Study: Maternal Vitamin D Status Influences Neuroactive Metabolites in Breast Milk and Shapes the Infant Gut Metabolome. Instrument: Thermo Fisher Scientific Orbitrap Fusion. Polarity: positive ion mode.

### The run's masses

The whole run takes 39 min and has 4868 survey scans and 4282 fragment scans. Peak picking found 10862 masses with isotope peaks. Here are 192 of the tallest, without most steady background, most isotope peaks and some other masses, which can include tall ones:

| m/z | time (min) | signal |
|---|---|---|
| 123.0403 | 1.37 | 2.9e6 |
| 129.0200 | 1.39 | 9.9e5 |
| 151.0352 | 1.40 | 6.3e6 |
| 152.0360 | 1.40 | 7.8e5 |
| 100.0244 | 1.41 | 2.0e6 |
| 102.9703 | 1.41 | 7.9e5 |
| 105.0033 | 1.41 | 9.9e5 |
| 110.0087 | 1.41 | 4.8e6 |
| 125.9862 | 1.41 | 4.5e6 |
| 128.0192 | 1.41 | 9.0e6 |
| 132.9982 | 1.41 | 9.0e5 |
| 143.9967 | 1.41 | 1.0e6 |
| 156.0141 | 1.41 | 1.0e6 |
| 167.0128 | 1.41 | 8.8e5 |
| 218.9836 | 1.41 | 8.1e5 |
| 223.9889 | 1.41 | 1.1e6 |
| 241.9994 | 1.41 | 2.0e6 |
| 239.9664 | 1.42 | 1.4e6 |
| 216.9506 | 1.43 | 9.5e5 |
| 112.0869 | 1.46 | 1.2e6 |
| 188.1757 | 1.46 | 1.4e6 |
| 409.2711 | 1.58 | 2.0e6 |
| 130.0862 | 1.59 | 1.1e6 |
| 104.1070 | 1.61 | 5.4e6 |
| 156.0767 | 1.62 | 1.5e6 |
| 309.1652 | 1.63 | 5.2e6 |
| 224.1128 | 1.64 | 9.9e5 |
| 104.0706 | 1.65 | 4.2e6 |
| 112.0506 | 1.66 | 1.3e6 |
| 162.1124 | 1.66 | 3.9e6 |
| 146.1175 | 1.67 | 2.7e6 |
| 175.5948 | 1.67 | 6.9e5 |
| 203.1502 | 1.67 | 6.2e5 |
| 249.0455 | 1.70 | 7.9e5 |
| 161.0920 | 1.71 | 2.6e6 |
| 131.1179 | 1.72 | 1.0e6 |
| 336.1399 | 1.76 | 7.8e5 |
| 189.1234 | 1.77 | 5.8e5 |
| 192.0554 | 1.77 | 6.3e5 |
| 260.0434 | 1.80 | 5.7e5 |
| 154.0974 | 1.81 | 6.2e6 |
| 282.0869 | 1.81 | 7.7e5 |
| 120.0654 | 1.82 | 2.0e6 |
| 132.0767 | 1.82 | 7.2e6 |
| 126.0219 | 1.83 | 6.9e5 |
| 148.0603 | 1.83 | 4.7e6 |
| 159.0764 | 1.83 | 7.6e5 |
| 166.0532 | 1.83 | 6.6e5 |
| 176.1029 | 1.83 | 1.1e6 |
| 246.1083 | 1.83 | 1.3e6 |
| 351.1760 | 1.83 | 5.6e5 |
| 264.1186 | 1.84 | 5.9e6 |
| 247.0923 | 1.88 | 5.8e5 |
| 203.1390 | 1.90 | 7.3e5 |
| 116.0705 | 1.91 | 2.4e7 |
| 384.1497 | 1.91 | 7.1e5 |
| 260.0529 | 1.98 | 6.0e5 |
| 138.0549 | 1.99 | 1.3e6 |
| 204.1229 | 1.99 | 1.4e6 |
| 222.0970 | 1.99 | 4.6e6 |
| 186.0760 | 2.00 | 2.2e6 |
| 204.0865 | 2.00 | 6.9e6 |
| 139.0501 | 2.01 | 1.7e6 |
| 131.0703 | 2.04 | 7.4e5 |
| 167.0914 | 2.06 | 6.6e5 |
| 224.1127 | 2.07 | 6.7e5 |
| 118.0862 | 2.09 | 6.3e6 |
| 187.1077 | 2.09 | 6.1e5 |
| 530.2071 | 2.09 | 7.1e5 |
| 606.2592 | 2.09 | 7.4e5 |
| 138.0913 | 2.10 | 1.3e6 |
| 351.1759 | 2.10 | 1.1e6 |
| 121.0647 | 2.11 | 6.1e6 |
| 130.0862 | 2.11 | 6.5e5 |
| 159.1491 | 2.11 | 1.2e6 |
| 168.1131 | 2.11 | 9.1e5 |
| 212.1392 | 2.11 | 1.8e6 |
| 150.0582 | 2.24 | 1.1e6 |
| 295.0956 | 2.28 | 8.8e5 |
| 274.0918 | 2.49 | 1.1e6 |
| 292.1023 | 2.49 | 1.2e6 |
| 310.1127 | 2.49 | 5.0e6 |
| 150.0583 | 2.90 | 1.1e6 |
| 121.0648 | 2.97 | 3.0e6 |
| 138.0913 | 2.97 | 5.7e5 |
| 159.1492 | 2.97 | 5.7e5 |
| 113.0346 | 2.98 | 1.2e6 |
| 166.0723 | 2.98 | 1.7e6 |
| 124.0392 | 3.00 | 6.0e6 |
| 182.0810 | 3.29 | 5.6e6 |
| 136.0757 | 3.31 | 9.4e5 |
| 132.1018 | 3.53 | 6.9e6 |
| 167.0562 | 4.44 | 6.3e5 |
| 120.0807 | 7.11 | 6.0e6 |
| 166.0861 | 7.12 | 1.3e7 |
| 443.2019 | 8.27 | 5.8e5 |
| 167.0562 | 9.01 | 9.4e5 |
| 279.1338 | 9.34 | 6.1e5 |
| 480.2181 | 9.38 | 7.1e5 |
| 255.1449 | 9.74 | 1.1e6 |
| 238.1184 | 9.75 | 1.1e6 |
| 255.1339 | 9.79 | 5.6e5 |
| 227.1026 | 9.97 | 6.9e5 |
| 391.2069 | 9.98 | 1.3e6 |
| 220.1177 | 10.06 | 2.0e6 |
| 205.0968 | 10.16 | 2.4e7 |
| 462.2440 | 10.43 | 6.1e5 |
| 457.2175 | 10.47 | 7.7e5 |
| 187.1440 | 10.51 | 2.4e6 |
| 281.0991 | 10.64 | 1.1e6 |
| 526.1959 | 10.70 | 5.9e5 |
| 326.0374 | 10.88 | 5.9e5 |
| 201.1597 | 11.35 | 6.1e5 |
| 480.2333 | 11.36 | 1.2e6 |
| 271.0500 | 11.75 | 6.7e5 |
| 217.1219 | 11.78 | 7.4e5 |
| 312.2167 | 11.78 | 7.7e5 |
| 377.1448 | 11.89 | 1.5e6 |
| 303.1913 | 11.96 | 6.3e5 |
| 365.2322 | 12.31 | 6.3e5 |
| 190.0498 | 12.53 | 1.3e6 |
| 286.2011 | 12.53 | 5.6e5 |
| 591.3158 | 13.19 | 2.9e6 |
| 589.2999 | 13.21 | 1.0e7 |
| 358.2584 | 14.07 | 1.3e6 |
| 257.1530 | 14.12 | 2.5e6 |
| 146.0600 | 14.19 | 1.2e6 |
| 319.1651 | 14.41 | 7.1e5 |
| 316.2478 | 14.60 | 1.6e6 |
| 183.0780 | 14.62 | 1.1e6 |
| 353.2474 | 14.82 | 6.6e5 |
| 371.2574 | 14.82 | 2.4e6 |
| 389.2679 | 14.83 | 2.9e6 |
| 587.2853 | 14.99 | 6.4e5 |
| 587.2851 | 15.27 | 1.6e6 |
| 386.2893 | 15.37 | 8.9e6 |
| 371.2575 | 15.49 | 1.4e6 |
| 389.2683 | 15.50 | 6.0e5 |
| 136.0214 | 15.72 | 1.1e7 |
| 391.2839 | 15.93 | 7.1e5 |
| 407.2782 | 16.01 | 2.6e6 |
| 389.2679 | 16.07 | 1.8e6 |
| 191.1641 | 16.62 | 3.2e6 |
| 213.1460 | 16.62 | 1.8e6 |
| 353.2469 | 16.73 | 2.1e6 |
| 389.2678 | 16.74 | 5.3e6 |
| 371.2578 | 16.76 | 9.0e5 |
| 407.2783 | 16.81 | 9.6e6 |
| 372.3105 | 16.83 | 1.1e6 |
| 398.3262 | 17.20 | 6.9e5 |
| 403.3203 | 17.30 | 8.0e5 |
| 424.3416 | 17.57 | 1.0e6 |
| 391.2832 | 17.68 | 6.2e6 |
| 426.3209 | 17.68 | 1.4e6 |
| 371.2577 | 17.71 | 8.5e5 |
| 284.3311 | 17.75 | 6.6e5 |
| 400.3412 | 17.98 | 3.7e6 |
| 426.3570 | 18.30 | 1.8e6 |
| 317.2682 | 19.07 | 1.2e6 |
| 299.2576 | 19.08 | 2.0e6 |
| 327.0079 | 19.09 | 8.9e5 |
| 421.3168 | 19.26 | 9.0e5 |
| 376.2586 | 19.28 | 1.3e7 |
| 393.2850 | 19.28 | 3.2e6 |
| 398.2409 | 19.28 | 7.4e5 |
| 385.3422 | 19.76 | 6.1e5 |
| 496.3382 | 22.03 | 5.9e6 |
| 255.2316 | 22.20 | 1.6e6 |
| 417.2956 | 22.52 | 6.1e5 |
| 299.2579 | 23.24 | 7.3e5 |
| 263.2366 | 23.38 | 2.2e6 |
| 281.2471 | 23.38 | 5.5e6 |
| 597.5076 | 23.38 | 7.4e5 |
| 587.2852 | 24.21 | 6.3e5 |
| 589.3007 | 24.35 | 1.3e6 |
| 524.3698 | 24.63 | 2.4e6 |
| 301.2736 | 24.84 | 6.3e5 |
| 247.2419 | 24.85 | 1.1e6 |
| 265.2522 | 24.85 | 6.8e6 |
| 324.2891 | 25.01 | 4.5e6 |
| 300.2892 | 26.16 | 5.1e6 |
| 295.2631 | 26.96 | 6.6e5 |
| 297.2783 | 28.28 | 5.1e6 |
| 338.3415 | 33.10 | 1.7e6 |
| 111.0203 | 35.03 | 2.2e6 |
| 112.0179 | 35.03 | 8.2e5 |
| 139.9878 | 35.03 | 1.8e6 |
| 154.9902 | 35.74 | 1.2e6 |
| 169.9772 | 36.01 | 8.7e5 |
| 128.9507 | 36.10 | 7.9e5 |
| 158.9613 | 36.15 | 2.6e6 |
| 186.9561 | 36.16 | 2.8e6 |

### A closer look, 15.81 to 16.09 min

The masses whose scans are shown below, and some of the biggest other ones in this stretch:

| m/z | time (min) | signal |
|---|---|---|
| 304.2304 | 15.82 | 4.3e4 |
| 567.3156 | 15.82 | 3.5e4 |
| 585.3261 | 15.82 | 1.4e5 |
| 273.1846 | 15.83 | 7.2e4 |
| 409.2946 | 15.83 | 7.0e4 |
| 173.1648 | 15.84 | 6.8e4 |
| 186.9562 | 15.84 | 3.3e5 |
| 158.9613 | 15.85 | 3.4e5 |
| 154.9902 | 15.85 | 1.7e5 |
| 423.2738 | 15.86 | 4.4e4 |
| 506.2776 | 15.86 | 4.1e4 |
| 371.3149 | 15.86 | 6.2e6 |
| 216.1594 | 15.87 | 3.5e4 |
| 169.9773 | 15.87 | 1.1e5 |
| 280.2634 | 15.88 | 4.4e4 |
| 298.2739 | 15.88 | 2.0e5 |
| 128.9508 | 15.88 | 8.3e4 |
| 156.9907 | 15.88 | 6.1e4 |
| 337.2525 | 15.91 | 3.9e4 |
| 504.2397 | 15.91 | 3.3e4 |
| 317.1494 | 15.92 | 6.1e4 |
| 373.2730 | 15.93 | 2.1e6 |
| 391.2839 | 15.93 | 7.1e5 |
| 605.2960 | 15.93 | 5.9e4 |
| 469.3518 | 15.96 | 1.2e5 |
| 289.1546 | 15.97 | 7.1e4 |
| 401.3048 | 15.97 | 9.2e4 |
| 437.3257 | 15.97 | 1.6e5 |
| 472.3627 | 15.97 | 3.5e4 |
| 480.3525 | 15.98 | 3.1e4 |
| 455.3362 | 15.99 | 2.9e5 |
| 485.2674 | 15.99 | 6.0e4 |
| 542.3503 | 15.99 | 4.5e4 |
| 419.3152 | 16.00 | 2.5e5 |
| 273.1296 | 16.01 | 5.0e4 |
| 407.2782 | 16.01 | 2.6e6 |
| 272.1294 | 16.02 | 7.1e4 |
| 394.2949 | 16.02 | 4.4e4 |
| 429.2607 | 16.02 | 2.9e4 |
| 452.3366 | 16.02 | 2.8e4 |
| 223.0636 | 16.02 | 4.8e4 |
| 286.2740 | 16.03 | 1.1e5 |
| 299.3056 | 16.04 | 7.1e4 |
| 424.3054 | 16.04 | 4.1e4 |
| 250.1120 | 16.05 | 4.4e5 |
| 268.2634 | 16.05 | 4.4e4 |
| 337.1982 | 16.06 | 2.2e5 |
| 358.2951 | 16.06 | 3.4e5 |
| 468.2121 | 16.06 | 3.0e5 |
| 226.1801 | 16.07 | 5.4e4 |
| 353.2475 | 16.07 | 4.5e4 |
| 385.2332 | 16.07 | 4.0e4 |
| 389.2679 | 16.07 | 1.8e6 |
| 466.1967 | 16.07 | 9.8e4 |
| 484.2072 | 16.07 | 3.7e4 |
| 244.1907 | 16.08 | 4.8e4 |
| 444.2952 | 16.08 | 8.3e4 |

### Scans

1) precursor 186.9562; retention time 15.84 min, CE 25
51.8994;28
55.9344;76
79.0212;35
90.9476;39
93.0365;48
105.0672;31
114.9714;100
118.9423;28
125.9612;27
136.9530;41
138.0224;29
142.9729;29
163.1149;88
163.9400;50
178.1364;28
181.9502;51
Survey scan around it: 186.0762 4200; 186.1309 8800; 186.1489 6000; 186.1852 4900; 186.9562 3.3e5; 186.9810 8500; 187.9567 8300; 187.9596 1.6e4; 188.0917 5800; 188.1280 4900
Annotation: Likely inorganic or metal-containing ion.

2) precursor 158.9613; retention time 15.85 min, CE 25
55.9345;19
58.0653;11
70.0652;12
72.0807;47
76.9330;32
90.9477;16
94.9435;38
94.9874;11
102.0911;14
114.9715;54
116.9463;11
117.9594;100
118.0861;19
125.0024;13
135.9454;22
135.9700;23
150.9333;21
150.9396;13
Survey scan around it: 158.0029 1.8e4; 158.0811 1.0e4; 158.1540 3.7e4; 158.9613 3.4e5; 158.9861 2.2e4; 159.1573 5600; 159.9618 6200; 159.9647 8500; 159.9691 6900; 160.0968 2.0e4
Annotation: Likely salt cluster ion.

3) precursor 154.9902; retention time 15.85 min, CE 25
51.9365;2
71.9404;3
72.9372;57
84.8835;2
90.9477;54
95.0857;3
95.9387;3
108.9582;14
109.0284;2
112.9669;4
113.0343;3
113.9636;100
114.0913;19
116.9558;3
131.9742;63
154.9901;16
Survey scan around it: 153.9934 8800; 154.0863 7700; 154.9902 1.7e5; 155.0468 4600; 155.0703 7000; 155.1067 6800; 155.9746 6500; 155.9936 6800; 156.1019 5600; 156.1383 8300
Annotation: Likely inorganic or metal-containing ion.

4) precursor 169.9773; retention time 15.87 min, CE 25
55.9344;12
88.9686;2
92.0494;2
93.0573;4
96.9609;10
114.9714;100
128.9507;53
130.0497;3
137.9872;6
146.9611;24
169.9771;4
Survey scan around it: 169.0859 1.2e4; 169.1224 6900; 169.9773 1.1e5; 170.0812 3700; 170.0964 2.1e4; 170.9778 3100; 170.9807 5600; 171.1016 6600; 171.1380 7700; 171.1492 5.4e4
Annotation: Likely inorganic or metal-containing ion.

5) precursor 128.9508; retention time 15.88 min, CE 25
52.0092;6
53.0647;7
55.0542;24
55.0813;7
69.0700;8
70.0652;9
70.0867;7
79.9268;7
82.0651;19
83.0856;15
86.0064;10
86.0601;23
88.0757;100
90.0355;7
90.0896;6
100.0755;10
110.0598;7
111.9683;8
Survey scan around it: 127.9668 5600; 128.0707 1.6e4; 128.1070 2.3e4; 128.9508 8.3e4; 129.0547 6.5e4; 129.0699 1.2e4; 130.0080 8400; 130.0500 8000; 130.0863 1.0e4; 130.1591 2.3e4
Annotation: No confident formula. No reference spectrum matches. The spectrum may be mixed.

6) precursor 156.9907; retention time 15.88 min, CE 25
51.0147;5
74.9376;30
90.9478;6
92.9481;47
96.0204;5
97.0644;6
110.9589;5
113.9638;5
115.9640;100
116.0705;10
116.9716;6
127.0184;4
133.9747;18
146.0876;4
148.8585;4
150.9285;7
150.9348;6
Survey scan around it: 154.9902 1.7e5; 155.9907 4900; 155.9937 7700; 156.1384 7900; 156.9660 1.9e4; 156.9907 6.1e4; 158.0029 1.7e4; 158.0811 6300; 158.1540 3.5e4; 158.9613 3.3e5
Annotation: Likely inorganic or metal-containing ion.

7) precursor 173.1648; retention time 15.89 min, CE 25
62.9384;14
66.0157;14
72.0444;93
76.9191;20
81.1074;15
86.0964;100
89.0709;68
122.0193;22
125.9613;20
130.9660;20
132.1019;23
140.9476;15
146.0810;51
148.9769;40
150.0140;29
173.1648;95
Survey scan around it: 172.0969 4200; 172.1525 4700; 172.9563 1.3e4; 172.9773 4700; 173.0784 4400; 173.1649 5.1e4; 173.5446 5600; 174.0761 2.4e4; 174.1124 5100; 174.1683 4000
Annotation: Likely formula C9H20N2O ([M+H]+, ion C9H21N2O+).

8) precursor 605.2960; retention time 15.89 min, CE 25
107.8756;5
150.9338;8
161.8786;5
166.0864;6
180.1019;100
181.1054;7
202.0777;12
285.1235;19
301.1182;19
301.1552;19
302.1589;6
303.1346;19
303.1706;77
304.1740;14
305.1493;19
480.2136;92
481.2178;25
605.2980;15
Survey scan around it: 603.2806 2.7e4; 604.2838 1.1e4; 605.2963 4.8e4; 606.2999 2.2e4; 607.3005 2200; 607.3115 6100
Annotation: By mass alone: 166.0864 C9H12NO2+. No confident formula. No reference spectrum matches.

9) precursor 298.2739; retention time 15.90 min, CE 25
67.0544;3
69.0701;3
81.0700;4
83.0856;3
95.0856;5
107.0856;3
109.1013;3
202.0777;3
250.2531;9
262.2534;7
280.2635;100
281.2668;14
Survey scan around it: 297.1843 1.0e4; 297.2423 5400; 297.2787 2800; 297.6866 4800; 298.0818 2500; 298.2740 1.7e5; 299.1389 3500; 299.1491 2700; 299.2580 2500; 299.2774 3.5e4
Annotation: Tentatively the lipid SPB 18:2;O2 (C18H35NO2, [M+H]+).
Peak formulas, by exact mass: 95.0856 C7H11+; 250.2531 C17H32N+; 262.2534 C18H32N+; 280.2635 C18H34NO+

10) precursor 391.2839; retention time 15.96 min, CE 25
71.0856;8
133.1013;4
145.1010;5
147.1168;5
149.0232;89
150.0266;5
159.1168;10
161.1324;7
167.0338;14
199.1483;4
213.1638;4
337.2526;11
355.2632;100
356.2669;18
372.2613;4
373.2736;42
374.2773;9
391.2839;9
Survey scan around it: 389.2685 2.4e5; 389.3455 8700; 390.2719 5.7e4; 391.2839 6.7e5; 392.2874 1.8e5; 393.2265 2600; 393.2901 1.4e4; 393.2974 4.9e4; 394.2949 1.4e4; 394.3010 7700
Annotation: Ion formula C24H39O4+; adduct and structure open. Likely class: Steroids and steroid derivatives.
Peak formulas, by exact mass: 71.0856 C5H11+; 133.1013 C10H13+; 145.1010 C11H13+; 147.1168 C11H15+; 149.0232 C8H5O3+; 159.1168 C12H15+; 161.1324 C12H17+; 167.0338 C8H7O4+; 213.1638 C16H21+; 337.2526 C24H33O+; 355.2632 C24H35O2+; 373.2736 C24H37O3+; 391.2839 precursor

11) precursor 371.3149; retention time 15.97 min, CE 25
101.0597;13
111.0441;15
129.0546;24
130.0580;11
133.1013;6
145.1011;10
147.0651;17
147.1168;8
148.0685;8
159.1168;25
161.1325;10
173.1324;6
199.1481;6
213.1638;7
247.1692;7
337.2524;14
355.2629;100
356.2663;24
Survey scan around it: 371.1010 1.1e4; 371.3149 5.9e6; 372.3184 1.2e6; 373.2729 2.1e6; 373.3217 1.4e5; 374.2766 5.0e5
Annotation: Likely formula C22H42O4 ([M+H]+, ion C22H43O4+). Much of the strong signal is not assigned to this ion.

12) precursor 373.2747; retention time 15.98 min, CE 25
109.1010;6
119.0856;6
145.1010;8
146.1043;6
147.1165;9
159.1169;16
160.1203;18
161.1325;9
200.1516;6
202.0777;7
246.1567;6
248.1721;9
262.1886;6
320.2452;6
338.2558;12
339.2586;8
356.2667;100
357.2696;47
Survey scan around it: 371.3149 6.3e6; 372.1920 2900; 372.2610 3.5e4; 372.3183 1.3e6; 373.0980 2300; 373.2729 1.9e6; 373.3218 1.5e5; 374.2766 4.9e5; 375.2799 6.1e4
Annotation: Ion formula probably C24H37O3+. Much of the strong signal is not assigned to this ion.

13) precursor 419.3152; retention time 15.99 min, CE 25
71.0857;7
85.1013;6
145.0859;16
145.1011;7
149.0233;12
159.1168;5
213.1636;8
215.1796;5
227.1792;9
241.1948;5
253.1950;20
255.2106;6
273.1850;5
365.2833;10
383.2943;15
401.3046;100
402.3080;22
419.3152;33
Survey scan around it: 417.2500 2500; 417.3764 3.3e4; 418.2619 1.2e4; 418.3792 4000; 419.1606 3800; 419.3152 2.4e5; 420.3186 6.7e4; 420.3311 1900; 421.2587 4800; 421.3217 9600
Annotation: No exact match. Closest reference: Varanic acid, CC(CCC(O)C(C)C(=O)O)C1CCC2C3C(O)CC4CC(O)CCC4(C)C3CC(O)C12C ([M+H-2H2O]+ 431.3156), shifted by -12.0000 (-C). That gives C26H43O4+. The scaffold is a hypothesis.
Peak formulas, by exact mass: 145.0859 C7H13O3+; 145.1011 C11H13+; 159.1168 C12H15+; 213.1636 C16H21+; 215.1796 C16H23+; 227.1792 C17H23+; 241.1948 C18H25+; 255.2106 C19H27+; 273.1850 C18H25O2+; 383.2943 C26H39O2+; 401.3046 C26H41O3+; 419.3152 precursor

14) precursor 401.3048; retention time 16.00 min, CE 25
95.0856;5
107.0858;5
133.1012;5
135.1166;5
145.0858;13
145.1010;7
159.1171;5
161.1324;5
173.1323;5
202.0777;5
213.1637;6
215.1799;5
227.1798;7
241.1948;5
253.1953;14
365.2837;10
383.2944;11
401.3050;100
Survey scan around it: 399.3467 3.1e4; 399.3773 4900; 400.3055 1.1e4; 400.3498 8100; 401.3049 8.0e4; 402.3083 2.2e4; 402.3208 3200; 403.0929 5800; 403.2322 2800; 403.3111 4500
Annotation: Comes out with scan 13, which has this ion among its fragments, so it may be a piece formed before the scan. From this scan alone: Ion formula C26H41O3+; adduct and structure open. Likely class: Steroids and steroid derivatives.
Peak formulas, by exact mass: 95.0856 C7H11+; 107.0858 C8H11+; 133.1012 C10H13+; 135.1166 C10H15+; 145.0858 C7H13O3+; 145.1010 C11H13+; 159.1171 C12H15+; 161.1324 C12H17+; 173.1323 C13H17+; 213.1637 C16H21+; 215.1799 C16H23+; 227.1798 C17H23+; 241.1948 C18H25+; 253.1953 C19H25+; 365.2837 C26H37O+; 383.2944 C26H39O2+; 401.3050 precursor

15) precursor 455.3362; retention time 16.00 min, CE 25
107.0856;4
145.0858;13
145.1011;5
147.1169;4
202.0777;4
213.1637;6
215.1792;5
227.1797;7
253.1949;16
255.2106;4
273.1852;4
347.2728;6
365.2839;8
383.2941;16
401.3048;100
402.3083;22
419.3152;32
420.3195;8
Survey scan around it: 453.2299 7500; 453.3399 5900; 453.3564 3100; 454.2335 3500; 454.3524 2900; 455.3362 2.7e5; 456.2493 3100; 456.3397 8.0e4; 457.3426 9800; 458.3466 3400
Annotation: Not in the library, but it fragments like a known compound (CC(CCCC(CO)C(=O)O)C1CCC2C3C(O)CC4CC(O)CCC4(C)C3CC(O)C12C) offset by -12.0000 = -C. Ion C26H47O6+, neutral C26H46O6. The link is tentative.
Peak formulas, by exact mass: 107.0856 C8H11+; 145.1011 C11H13+; 147.1169 C11H15+; 213.1637 C16H21+; 215.1792 C16H23+; 227.1797 C17H23+; 365.2839 C26H37O+; 383.2941 C26H39O2+; 401.3048 C26H41O3+; 419.3152 C26H43O4+

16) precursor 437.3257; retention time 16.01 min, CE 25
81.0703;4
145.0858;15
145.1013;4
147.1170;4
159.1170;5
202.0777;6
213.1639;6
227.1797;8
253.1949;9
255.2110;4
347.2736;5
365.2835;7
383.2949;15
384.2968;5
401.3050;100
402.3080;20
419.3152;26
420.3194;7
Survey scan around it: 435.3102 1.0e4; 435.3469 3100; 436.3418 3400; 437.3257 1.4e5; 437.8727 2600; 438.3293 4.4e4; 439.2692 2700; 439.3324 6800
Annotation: Appears at about the same time as scan 15, and together they fit one molecule, C26H46O6, as [M+H]+ there and [M+H-H2O]+ here. That would make the ion C26H45O5+.
Peak formulas, by exact mass: 145.0858 C7H13O3+; 159.1170 C12H15+; 213.1639 C16H21+; 227.1797 C17H23+; 347.2736 C26H35+; 365.2835 C26H37O+; 383.2949 C26H39O2+; 401.3050 C26H41O3+; 419.3152 C26H43O4+

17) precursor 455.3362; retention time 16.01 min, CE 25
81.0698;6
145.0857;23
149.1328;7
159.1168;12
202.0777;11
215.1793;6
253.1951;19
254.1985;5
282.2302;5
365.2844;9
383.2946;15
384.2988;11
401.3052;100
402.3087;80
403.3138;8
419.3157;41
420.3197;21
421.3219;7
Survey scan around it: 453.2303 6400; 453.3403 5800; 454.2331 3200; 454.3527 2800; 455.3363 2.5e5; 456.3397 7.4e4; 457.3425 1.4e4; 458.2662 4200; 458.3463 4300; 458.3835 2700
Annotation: Likely formula C26H46O6 ([M+H]+, ion C26H47O6+). Likely class: Steroids and steroid derivatives.
Peak formulas, by exact mass: 81.0698 C6H9+; 145.0857 C7H13O3+; 149.1328 C11H17+; 159.1168 C12H15+; 215.1793 C16H23+; 365.2844 C26H37O+; 383.2946 C26H39O2+; 401.3052 C26H41O3+; 419.3157 C26H43O4+
Ranked candidates for C26H46O6 [M+H]+: 27-Norcholestanehexol, CC(CCC(O)C(O)CO)C1CCC2C3C(O)CC4CC(O)CCC4(C)C3CC(O)C12C, p=0.28; CC(CC(O)C(O)CCO)C1CCC2C3C(O)CC4CC(O)CCC4(C)C3CC(O)C12C (in silico), p=0.03; something else, p=0.69

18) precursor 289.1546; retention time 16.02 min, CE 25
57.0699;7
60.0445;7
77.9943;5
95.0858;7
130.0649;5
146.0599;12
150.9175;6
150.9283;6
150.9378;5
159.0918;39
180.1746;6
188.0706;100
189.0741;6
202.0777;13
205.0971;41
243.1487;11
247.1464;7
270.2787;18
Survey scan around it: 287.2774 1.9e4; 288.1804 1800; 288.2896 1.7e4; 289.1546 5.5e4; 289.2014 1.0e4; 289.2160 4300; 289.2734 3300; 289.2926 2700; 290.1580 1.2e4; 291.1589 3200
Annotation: [M+H]+ of C16H20N2O3. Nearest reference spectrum Trp-C5:0, CCCCC(=O)NC(Cc1c[nH]c2ccccc12)C(=O)O; the fit is partial, so an isomer is as likely.
Peak formulas, by exact mass: 57.0699 C4H9+; 130.0649 C9H8N+; 146.0599 C9H8NO+; 159.0918 C10H11N2+; 188.0706 C11H10NO2+; 205.0971 C11H13N2O2+; 243.1487 C15H19N2O+

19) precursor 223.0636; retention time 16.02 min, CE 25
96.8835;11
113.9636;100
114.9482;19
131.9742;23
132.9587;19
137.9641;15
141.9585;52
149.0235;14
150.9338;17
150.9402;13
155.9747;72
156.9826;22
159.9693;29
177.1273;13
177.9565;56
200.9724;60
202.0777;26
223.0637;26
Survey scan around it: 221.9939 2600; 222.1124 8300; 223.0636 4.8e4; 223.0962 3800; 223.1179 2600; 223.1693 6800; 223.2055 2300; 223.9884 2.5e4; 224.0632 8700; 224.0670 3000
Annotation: Likely inorganic or metal-containing ion.

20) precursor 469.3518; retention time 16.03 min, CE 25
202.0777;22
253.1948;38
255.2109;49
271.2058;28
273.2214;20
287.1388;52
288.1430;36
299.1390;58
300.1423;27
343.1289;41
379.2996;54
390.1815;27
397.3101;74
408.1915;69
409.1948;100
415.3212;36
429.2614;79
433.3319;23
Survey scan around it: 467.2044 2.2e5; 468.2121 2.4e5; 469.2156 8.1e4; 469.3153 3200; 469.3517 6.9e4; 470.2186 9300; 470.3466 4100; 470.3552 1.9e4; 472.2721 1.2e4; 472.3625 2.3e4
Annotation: Ion formula probably C27H49O6+. The spectrum may be mixed.

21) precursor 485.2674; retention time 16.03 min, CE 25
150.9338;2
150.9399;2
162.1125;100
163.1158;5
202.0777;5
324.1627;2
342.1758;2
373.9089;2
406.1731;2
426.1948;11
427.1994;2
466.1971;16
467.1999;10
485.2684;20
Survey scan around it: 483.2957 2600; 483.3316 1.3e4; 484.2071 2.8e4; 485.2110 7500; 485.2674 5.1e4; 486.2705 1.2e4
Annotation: Mass differences fit C3H9N to 426.1948. By mass alone: 162.1125 C7H16NO3+. No confident formula. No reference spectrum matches.

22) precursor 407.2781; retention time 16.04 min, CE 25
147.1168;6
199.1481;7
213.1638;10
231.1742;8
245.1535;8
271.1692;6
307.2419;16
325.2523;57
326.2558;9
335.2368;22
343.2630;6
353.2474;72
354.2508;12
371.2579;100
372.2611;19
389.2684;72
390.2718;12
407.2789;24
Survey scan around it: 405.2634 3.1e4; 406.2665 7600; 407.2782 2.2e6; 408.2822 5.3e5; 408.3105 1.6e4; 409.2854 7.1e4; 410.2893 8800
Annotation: Formula C24H38O5, ion [M+H]+. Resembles 3-alpha-7-beta-12-keto (CC(CCC(=O)O)C1CCC2C3C(O)CC4CC(O)CCC4(C)C3CC(=O)C12C) but not peak for peak; possibly an isomer.
Peak formulas, by exact mass: 147.1168 C11H15+; 199.1481 C15H19+; 213.1638 C16H21+; 231.1742 C16H23O+; 245.1535 C16H21O2+; 307.2419 C23H31+; 325.2523 C23H33O+; 335.2368 C24H31O+; 343.2630 C23H35O2+; 353.2474 C24H33O2+; 371.2579 C24H35O3+; 389.2684 C24H37O4+; 407.2789 precursor

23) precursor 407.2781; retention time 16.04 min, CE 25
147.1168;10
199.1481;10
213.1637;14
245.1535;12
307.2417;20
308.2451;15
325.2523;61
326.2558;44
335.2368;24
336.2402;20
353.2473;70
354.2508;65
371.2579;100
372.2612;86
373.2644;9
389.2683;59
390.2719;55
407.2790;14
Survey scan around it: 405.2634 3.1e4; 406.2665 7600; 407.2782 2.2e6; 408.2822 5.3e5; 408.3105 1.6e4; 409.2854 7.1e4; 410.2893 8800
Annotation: Likely 3-alpha-7-beta-12-keto, CC(CCC(=O)O)C1CCC2C3C(O)CC4CC(O)CCC4(C)C3CC(=O)C12C or a close isomer (C24H38O5, [M+H]+). Likely class: Steroids and steroid derivatives.
Peak formulas, by exact mass: 147.1168 C11H15+; 199.1481 C15H19+; 213.1637 C16H21+; 245.1535 C16H21O2+; 307.2417 C23H31+; 325.2523 C23H33O+; 335.2368 C24H31O+; 353.2473 C24H33O2+; 371.2579 C24H35O3+; 389.2683 C24H37O4+; 407.2790 precursor
Ranked candidates for C24H38O5 [M+H]+: 3-alpha-7-beta-12-keto, CC(CCC(=O)O)C1CCC2C3C(O)CC4CC(O)CCC4(C)C3CC(=O)C12C, p=0.25; CC(CCC(=O)O)C1CCC2C3C(=O)CC4CC(O)CCC4(C)C3C(O)CC12C, p=0.09; 3alpha,12beta-Dihydroxy-11-oxo-5beta-cholan-24-oic Acid, CC(CCC(=O)O)C1CCC2C3CCC4CC(O)CCC4(C)C3C(=O)C(O)C12C, p=0.08; CC(CCC(=O)O)C1CC(=O)C2C3CCC4CC(O)CCC4(C)C3CC(O)C12C, p=0.03; something else, p=0.55

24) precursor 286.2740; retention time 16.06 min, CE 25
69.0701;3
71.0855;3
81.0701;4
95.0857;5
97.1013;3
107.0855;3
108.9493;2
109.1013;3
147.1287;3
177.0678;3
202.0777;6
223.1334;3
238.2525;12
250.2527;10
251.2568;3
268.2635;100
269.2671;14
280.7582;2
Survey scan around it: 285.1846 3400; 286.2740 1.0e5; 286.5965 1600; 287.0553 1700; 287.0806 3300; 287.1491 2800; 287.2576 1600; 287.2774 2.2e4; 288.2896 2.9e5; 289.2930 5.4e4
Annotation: Likely formula C17H35NO2 ([M+H]+, ion C17H36NO2+).
Peak formulas, by exact mass: 95.0857 C7H11+; 238.2525 C16H32N+; 250.2527 C17H32N+; 268.2635 C17H34NO+

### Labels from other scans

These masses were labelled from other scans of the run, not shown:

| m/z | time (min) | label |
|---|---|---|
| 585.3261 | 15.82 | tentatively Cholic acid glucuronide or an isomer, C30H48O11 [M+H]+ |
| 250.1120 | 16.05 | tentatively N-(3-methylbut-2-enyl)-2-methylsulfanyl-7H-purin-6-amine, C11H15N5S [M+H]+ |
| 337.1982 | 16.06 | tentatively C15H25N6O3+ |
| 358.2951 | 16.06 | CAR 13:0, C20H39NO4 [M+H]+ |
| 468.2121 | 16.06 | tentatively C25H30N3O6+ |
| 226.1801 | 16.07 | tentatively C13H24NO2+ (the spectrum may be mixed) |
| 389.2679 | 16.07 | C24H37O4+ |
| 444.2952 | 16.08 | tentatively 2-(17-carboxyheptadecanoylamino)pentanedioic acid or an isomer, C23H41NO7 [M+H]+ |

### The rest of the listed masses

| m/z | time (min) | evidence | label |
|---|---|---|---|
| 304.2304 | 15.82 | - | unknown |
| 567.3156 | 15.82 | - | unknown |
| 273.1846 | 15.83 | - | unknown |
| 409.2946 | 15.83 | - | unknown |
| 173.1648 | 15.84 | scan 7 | probably C9H20N2O [M+H]+ |
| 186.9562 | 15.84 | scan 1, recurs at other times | probably an inorganic or metal-containing ion (perhaps background, or a peak's tail) |
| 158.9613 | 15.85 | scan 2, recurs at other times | probably a salt cluster ion (perhaps background, or a peak's tail) |
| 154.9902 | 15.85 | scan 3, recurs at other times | probably an inorganic or metal-containing ion (perhaps background, or a peak's tail) |
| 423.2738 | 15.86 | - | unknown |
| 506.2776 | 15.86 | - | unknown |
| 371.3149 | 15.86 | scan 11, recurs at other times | probably C22H42O4 [M+H]+ (the spectrum may be mixed) (perhaps background, or a peak's tail) |
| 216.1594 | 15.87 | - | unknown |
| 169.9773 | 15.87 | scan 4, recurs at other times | probably an inorganic or metal-containing ion (perhaps background, or a peak's tail) |
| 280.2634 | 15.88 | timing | probably [M+H-H2O]+ of the molecule that gives 298.2739 (tentatively SPB 18:2;O2) |
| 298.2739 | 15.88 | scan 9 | tentatively SPB 18:2;O2, C18H35NO2 [M+H]+ |
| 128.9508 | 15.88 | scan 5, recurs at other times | unknown (perhaps background, or a peak's tail) |
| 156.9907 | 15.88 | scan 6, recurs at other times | probably an inorganic or metal-containing ion (perhaps background, or a peak's tail) |
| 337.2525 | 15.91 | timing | probably an in-source fragment of the molecule that gives 391.2839 (C24H39O4+) |
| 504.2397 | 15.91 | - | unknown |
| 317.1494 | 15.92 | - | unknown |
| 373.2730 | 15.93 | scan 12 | tentatively C24H37O3+ (the spectrum may be mixed) |
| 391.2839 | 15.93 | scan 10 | C24H39O4+ |
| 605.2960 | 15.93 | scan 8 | unknown |
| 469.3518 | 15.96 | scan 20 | tentatively C27H49O6+ (the spectrum may be mixed) |
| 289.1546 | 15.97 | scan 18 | tentatively Trp-C5:0 or an isomer, C16H20N2O3 [M+H]+ |
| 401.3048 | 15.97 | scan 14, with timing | C26H41O3+, probably an in-source fragment of the molecule that gives 455.3362 (C26H46O6) |
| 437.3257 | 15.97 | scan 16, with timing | probably [M+H-H2O]+ of the molecule that gives 455.3362 (C26H46O6) |
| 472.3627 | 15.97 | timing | probably [M+NH4]+ of the molecule that gives 455.3362 (C26H46O6) |
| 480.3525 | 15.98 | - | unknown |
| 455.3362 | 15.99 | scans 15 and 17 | probably C26H46O6 [M+H]+ |
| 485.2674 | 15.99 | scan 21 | unknown |
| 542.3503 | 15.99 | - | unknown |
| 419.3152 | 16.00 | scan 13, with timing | probably [M+H-2H2O]+ of the molecule that gives 455.3362 (C26H46O6) |
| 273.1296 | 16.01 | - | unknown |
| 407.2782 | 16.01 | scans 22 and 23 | likely 3-alpha-7-beta-12-keto or an isomer, C24H38O5 [M+H]+ |
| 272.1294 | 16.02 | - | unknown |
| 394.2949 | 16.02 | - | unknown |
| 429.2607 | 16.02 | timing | probably [M+Na]+ of the molecule that gives 407.2782 (likely 3-alpha-7-beta-12-keto or an isomer) |
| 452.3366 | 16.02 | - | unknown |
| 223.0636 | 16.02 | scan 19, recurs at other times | probably an inorganic or metal-containing ion (perhaps background, or a peak's tail) |
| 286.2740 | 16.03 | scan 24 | probably C17H35NO2 [M+H]+ |
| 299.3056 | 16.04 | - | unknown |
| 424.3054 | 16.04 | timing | probably [M+NH4]+ of the molecule that gives 407.2782 (likely 3-alpha-7-beta-12-keto or an isomer) |
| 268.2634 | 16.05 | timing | probably [M+H-H2O]+ of the molecule that gives 286.2740 (C17H35NO2) |
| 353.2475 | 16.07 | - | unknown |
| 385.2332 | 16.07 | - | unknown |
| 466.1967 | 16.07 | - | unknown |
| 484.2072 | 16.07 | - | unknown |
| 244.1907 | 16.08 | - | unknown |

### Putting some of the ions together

- At 15.88 min, 2 masses probably come from one molecule, tentatively SPB 18:2;O2 (C18H35NO2): 298.2739 [M+H]+ and 280.2634 [M+H-H2O]+.
- At 15.99 min, 5 masses probably come from one molecule, C26H46O6: 455.3362 [M+H]+, 472.3627 [M+NH4]+, 437.3257 [M+H-H2O]+, 419.3152 [M+H-2H2O]+ and 401.3048 fragment.
- At 16.01 min, 3 masses probably come from one molecule, likely 3-alpha-7-beta-12-keto or an isomer (C24H38O5): 407.2782 [M+H]+, 429.2607 [M+Na]+ and 424.3054 [M+NH4]+.
- At 16.03 min, 2 masses probably come from one molecule, C17H35NO2: 286.2740 [M+H]+ and 268.2634 [M+H-H2O]+.